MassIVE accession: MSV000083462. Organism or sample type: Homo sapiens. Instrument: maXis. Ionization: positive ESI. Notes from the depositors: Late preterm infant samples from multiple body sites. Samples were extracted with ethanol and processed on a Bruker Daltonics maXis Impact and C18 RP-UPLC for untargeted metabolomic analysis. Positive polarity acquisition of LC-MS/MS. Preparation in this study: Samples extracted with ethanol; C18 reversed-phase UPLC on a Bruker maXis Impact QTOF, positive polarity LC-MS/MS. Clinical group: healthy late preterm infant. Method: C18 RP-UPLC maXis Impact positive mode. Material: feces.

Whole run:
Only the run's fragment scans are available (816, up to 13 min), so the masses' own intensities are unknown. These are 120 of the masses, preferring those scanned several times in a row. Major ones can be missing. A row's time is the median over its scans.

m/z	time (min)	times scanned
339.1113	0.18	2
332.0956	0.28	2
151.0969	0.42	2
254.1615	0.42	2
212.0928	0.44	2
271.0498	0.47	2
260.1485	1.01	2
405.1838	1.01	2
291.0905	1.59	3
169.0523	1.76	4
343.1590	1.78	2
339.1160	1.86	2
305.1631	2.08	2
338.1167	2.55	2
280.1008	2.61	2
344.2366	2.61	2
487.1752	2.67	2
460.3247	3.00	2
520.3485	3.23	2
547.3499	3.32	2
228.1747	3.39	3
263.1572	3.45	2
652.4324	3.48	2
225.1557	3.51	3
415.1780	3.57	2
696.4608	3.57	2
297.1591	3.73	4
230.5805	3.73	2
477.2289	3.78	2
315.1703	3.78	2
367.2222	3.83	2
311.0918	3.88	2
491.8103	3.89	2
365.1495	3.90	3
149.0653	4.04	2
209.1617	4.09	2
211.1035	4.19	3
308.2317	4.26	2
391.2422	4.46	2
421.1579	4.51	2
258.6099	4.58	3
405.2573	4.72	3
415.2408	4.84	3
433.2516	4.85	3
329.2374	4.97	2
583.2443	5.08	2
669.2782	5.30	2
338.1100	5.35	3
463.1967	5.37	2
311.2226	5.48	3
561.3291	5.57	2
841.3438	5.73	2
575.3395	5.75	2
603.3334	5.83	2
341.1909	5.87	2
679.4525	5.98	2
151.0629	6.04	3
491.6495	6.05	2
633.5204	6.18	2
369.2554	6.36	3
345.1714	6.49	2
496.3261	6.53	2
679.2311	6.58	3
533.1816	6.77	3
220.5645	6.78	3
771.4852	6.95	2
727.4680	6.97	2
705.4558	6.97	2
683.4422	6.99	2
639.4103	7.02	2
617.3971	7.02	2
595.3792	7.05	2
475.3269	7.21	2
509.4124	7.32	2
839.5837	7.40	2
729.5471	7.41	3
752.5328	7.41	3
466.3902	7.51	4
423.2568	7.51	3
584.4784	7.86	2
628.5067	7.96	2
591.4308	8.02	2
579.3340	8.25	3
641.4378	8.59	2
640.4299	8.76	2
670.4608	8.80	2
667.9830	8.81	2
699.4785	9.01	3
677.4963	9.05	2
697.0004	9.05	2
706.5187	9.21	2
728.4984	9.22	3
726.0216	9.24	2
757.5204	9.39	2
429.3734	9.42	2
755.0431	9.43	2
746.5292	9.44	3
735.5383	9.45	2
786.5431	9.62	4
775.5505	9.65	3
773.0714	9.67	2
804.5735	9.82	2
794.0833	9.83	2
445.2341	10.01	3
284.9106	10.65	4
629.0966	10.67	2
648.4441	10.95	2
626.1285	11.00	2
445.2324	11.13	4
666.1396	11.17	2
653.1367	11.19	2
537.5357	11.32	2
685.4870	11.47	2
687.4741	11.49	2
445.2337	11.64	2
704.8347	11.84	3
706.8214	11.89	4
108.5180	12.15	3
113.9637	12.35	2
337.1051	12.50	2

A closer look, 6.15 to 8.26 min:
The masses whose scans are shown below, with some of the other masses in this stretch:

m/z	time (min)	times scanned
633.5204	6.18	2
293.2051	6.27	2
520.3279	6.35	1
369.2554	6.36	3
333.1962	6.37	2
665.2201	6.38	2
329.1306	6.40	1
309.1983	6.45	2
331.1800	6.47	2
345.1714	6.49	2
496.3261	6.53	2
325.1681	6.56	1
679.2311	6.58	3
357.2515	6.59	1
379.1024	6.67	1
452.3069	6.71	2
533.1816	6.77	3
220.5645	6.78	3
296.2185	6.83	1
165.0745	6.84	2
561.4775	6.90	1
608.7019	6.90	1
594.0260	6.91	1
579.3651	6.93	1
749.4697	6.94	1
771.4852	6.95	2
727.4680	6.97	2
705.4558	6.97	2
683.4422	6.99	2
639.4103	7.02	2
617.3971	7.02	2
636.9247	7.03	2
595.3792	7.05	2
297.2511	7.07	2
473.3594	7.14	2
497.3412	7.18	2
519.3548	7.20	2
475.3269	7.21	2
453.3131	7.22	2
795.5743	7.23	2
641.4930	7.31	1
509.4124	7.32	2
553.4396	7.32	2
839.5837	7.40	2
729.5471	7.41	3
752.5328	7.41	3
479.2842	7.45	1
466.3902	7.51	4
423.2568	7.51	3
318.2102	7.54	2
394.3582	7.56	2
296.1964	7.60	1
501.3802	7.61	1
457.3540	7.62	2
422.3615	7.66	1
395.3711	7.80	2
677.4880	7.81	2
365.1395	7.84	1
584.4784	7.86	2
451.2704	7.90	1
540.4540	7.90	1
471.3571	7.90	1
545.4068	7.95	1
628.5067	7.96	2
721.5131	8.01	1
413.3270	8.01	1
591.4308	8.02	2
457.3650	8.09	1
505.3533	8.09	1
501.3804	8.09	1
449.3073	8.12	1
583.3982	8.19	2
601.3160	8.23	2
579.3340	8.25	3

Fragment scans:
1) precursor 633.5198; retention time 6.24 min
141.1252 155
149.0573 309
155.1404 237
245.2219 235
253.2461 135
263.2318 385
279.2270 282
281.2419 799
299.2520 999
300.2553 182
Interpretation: No confident match or formula.

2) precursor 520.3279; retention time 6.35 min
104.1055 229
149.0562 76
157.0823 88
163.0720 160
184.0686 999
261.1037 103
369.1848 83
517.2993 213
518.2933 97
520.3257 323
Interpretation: Ion formula probably C24H50NNaO7P+. The selected precursor is its M+2 isotope peak.

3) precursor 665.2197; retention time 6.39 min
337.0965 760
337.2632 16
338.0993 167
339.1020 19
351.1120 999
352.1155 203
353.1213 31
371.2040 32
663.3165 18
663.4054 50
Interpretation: Tentative formulas, best first: C35H37O13+ 0.12.

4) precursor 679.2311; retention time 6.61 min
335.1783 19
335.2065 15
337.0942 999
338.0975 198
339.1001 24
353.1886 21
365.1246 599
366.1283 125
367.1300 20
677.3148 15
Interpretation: Tentative formulas, best first: C43H35O8+ 0.11.

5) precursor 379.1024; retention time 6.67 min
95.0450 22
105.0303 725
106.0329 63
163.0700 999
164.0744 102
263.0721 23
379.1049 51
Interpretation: Tentative formulas, best first: C18H18F2N2O3P+ 0.22.

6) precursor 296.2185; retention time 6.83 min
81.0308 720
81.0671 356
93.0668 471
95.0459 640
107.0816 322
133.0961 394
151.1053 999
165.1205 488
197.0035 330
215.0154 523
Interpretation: Ion formula probably C17H30NO3+. A better scan would help confirm this. Some main peaks are unassigned, so the spectrum may be mixed.

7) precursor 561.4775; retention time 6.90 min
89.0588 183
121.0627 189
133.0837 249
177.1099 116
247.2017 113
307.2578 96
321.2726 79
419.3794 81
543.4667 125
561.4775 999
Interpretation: Mass differences fit H2O to 543.4667. Small ions: 89.0588 C4H9O2+.

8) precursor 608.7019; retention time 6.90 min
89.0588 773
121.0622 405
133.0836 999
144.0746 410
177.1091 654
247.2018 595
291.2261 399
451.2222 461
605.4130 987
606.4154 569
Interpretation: Small ions: 89.0588 C4H9O2+.

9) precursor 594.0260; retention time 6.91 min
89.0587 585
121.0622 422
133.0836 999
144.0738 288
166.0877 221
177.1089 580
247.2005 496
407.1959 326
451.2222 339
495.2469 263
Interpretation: Small ions: 89.0587 C4H9O2+.

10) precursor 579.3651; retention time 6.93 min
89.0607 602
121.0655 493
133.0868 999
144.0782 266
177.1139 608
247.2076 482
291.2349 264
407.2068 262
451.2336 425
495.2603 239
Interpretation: Small ions: 89.0607 C4H9O2+.

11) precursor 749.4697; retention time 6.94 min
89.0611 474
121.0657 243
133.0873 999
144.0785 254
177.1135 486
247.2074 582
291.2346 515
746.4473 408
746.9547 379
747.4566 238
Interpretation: Small ions: 89.0611 C4H9O2+.

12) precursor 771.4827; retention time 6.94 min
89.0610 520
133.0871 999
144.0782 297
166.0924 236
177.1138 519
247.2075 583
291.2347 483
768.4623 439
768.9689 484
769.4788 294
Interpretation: Small ions: 89.0610 C4H9O2+.

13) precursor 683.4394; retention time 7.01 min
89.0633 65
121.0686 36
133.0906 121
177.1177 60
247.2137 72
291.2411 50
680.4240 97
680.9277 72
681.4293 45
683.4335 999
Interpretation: Ion formula probably C35H64NaO11+. A better scan would help confirm this.

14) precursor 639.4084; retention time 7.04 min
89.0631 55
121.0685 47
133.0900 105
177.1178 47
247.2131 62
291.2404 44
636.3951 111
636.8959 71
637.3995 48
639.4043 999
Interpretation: Ion formula probably C33H60NaO10+. A better scan would help confirm this.

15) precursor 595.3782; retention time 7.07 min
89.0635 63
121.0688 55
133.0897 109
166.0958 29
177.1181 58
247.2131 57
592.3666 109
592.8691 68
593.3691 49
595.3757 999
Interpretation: Ion formula probably C31H56NaO9+. A better scan would help confirm this.

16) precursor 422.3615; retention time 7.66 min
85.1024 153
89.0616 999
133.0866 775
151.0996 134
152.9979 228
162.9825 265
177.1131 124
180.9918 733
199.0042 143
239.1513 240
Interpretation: Small ions: 89.0616 C4H9O2+, 85.1024 C6H13+.

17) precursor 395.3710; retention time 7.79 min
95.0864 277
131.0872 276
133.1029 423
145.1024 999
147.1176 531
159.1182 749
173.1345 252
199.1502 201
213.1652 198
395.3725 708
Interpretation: Likely formula C29H50O2 ([M+H-2H2O]+, ion C29H47+). Estimated probability 0.89. Class: Steroids and steroid derivatives.
Annotated peaks:
  395.3725 = precursor
  213.1652 = C16H21+
  199.1502 = C15H19+
  173.1345 = C13H17+
  159.1182 = C12H15+
  147.1176 = C11H15+
  145.1024 = C11H13+
  133.1029 = C10H13+
  131.0872 = C10H11+
  95.0864 = C7H11+

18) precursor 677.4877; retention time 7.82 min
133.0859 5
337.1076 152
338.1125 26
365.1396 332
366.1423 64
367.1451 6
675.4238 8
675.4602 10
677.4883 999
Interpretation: Ion formula probably C34H70NaO11+. Another ion of the same compound would help confirm this.

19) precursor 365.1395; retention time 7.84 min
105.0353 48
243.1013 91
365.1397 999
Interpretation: Likely formula C20H22O5 ([M+Na]+, ion C20H22NaO5+). A better scan would help confirm this. Estimated probability 0.84.
Ranked candidates for C20H22O5 [M+Na]+:
  Di(propylene glycol) dibenzoate, CC(COCC(C)OC(=O)c1ccccc1)OC(=O)c1ccccc1 23%
  2-(2-benzoyloxypropoxy)propyl benzoate, CC(COC(=O)c1ccccc1)OCC(C)OC(=O)c1ccccc1 16%
  3-(3-benzoyloxypropoxy)propyl benzoate, O=C(OCCCOCCCOC(=O)c1ccccc1)c1ccccc1 12%
  2-(1-benzoyloxypropan-2-yloxy)propyl benzoate, CC(COC(=O)c1ccccc1)OC(C)COC(=O)c1ccccc1 5%
  other 44%
Annotated peaks:
  365.1397 = precursor
  105.0353 = C7H5O+

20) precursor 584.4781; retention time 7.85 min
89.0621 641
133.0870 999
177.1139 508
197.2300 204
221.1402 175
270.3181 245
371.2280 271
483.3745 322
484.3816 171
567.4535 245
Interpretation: Ion formula probably C30H66NO9+. A better scan would help confirm this. Estimated probability 0.85.
Annotated peaks:
  567.4535 = C30H63O9+ (loss of NH3)
  371.2280 = C16H35O9+
  270.3181 = C18H40N+
  221.1402 = C10H21O5+
  177.1139 = C8H17O4+
  133.0870 = C6H13O3+

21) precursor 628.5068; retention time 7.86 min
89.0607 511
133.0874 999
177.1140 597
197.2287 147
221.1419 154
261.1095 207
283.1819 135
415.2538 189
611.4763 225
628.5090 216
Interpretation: Ion formula probably C32H70NO10+. A better scan would help confirm this. Estimated probability 0.69.
Ranked candidates for C32H66O10 [M+NH4]+:
  CCCCCCCCCCCCCCOCCOCCOCCOCCOCCOCCOCCOCCOCCO 30%
  CCCCCCCCOCCOCCOCCOCCOCCOCCOCCOCCOCCOCCCCCC 4%
  CCCCCCCOCCOCCOCCOCCOCCOCCOCCOCCOCCOCCCCCCC 3%
  other 63%
Annotated peaks:
  611.4763 = C32H67O10+ (loss of NH3)
  415.2538 = C18H39O10+
  197.2287 = C14H29+
  177.1140 = C8H17O4+
  133.0874 = C6H13O3+
  89.0607 = C4H9O2+

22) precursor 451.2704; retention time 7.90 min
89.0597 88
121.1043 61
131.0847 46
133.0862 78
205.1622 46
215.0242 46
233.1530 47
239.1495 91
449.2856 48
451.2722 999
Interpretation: Likely formula C23H40O7 ([M+Na]+, ion C23H40NaO7+). Another ion of the same compound would help confirm this. Estimated probability 0.76.
Annotated peaks:
  451.2722 = precursor
  239.1495 = C10H23O6+
  133.0862 = C6H13O3+
  89.0597 = C4H9O2+

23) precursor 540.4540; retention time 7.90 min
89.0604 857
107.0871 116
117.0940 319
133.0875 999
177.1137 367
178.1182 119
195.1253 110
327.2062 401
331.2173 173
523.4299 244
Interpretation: Tentatively CCCCCCCCCCCCCCOCCOCCOCCOCCOCCOCCOCCO or a related isomer (C28H58O8, [M+NH4]+). A better scan would help confirm this. Estimated probability 0.54.
Annotated peaks:
  107.0871 = C8H11+

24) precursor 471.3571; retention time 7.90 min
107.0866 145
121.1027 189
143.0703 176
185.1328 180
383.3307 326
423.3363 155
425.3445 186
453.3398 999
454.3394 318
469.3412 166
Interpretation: Ion formula probably C29H47N2O3+. A better scan would help confirm this.

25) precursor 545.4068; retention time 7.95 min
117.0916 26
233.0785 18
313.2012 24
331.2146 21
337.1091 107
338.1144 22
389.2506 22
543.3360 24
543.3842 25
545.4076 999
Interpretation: Elutes with scan 23, and the two masses fit one molecule, C28H58O8, as [M+NH4]+ there and [M+Na]+ here. So this ion is probably C28H58NaO8+.

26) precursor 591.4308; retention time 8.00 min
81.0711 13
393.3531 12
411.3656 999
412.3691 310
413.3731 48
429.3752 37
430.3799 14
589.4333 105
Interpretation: Ion formula probably C35H59O7+. A better scan would help confirm this. Estimated probability 0.69.
Ranked candidates for C35H58O7 [M+H]+:
  CCC(CCC(C)C1CCC2C3C(=O)C=C4CC(OC5OC(CO)C(O)C(O)C5O)CCC4(C)C3CCC12C)C(C)C 18%
  other 82%
Annotated peaks:
  411.3656 = C29H47O+

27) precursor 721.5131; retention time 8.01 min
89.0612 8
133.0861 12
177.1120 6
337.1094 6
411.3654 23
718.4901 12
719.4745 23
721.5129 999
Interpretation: Ion formula probably C36H74NaO12+. Another ion of the same compound would help confirm this.

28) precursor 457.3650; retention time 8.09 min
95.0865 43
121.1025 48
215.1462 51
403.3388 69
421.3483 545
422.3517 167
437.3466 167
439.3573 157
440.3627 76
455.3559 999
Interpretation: Ion formula probably C30H47O3+. The selected precursor is its M+2 isotope peak. Estimated probability 0.83.

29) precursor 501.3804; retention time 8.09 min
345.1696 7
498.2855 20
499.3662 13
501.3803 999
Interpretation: Ion formula probably C26H54NaO7+. Another ion of the same compound would help confirm this.

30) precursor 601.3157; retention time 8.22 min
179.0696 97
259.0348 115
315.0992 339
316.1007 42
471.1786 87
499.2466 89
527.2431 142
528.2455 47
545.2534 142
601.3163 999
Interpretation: Likely formula C28H51O10P ([M+Na]+, ion C28H51NaO10P+). A better scan would help confirm this. Estimated probability 0.78.
Annotated peaks:
  601.3163 = precursor
  545.2534 = C24H43NaO10P+ (loss of C4H8)
  527.2431 = C24H41NaO9P+ (loss of C4H10O)
  471.1786 = C20H33NaO9P+

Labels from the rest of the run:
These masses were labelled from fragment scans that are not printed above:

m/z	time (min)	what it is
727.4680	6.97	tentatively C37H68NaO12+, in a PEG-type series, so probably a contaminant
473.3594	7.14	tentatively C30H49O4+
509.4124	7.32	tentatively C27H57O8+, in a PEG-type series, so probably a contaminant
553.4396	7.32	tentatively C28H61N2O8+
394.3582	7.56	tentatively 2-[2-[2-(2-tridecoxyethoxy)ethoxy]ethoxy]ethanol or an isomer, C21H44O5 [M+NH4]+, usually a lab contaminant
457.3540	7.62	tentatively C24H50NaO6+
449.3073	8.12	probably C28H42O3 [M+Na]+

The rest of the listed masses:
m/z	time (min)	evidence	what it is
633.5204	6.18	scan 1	unknown
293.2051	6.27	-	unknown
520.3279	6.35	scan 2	perhaps an isotope peak of C24H50NNaO7P+
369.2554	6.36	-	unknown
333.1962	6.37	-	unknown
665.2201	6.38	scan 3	unknown
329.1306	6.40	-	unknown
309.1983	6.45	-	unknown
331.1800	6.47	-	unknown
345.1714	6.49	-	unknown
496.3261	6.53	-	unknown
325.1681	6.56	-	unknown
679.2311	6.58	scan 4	unknown
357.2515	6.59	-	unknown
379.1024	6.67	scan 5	unknown
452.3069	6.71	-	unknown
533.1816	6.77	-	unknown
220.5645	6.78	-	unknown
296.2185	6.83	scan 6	tentatively C17H30NO3+ (the spectrum may be mixed)
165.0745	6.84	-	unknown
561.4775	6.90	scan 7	unknown
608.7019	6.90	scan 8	unknown
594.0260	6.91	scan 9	unknown
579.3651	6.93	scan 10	unknown
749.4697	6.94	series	probably an ethoxylated polymer, one of a series 44.026 Da apart in neutral mass
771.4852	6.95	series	probably an ethoxylated polymer, one of a series 44.026 Da apart in neutral mass
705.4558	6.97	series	probably an ethoxylated polymer, one of a series 44.026 Da apart in neutral mass
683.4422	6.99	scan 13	tentatively C35H64NaO11+, in a PEG-type series, so probably a contaminant
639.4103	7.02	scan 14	tentatively C33H60NaO10+
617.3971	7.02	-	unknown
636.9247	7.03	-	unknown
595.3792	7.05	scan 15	tentatively C31H56NaO9+
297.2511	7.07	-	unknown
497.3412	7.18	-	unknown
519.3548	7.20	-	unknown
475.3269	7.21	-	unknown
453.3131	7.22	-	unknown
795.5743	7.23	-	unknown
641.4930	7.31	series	probably an ethoxylated polymer, one of a series 44.026 Da apart in neutral mass
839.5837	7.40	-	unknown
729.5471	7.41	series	probably an ethoxylated polymer, one of a series 44.026 Da apart in neutral mass
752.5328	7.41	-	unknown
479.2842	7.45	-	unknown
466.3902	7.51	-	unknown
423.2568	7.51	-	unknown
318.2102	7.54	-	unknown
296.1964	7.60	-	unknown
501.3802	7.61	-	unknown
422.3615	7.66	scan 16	unknown
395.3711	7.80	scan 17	probably C29H50O2 [M+H-2H2O]+
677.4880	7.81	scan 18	tentatively C34H70NaO11+
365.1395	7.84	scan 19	probably C20H22O5 [M+Na]+
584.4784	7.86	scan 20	tentatively C30H66NO9+
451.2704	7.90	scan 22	probably C23H40O7 [M+Na]+
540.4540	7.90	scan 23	tentatively CCCCCCCCCCCCCCOCCOCCOCCOCCOCCOCCOCCO or an isomer, C28H58O8 [M+NH4]+, usually a lab contaminant
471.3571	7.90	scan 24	tentatively C29H47N2O3+
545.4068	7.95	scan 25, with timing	probably [M+Na]+ of the molecule that gives 540.4540 (tentatively CCCCCCCCCCCCCCOCCOCCOCCOCCOCCOCCOCCO or an isomer), usually a lab contaminant
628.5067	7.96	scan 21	tentatively C32H70NO10+
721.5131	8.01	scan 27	tentatively C36H74NaO12+
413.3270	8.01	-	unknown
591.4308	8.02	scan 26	tentatively C35H59O7+
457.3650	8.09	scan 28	perhaps an isotope peak of C30H47O3+
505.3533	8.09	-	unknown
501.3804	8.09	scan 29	tentatively C26H54NaO7+
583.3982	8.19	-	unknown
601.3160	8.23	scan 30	probably C28H51O10P [M+Na]+
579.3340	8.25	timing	probably [M+H]+ of the molecule that gives 601.3160 (C28H51O10P)

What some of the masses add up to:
- At 7.90 min, 2 masses probably come from one molecule, tentatively CCCCCCCCCCCCCCOCCOCCOCCOCCOCCOCCOCCO or an isomer (C28H58O8), usually a lab contaminant: 540.4540 [M+NH4]+ and 545.4068 [M+Na]+.
- At 8.23 min, 2 masses probably come from one molecule, C28H51O10P: 601.3160 [M+Na]+ and 579.3340 [M+H]+.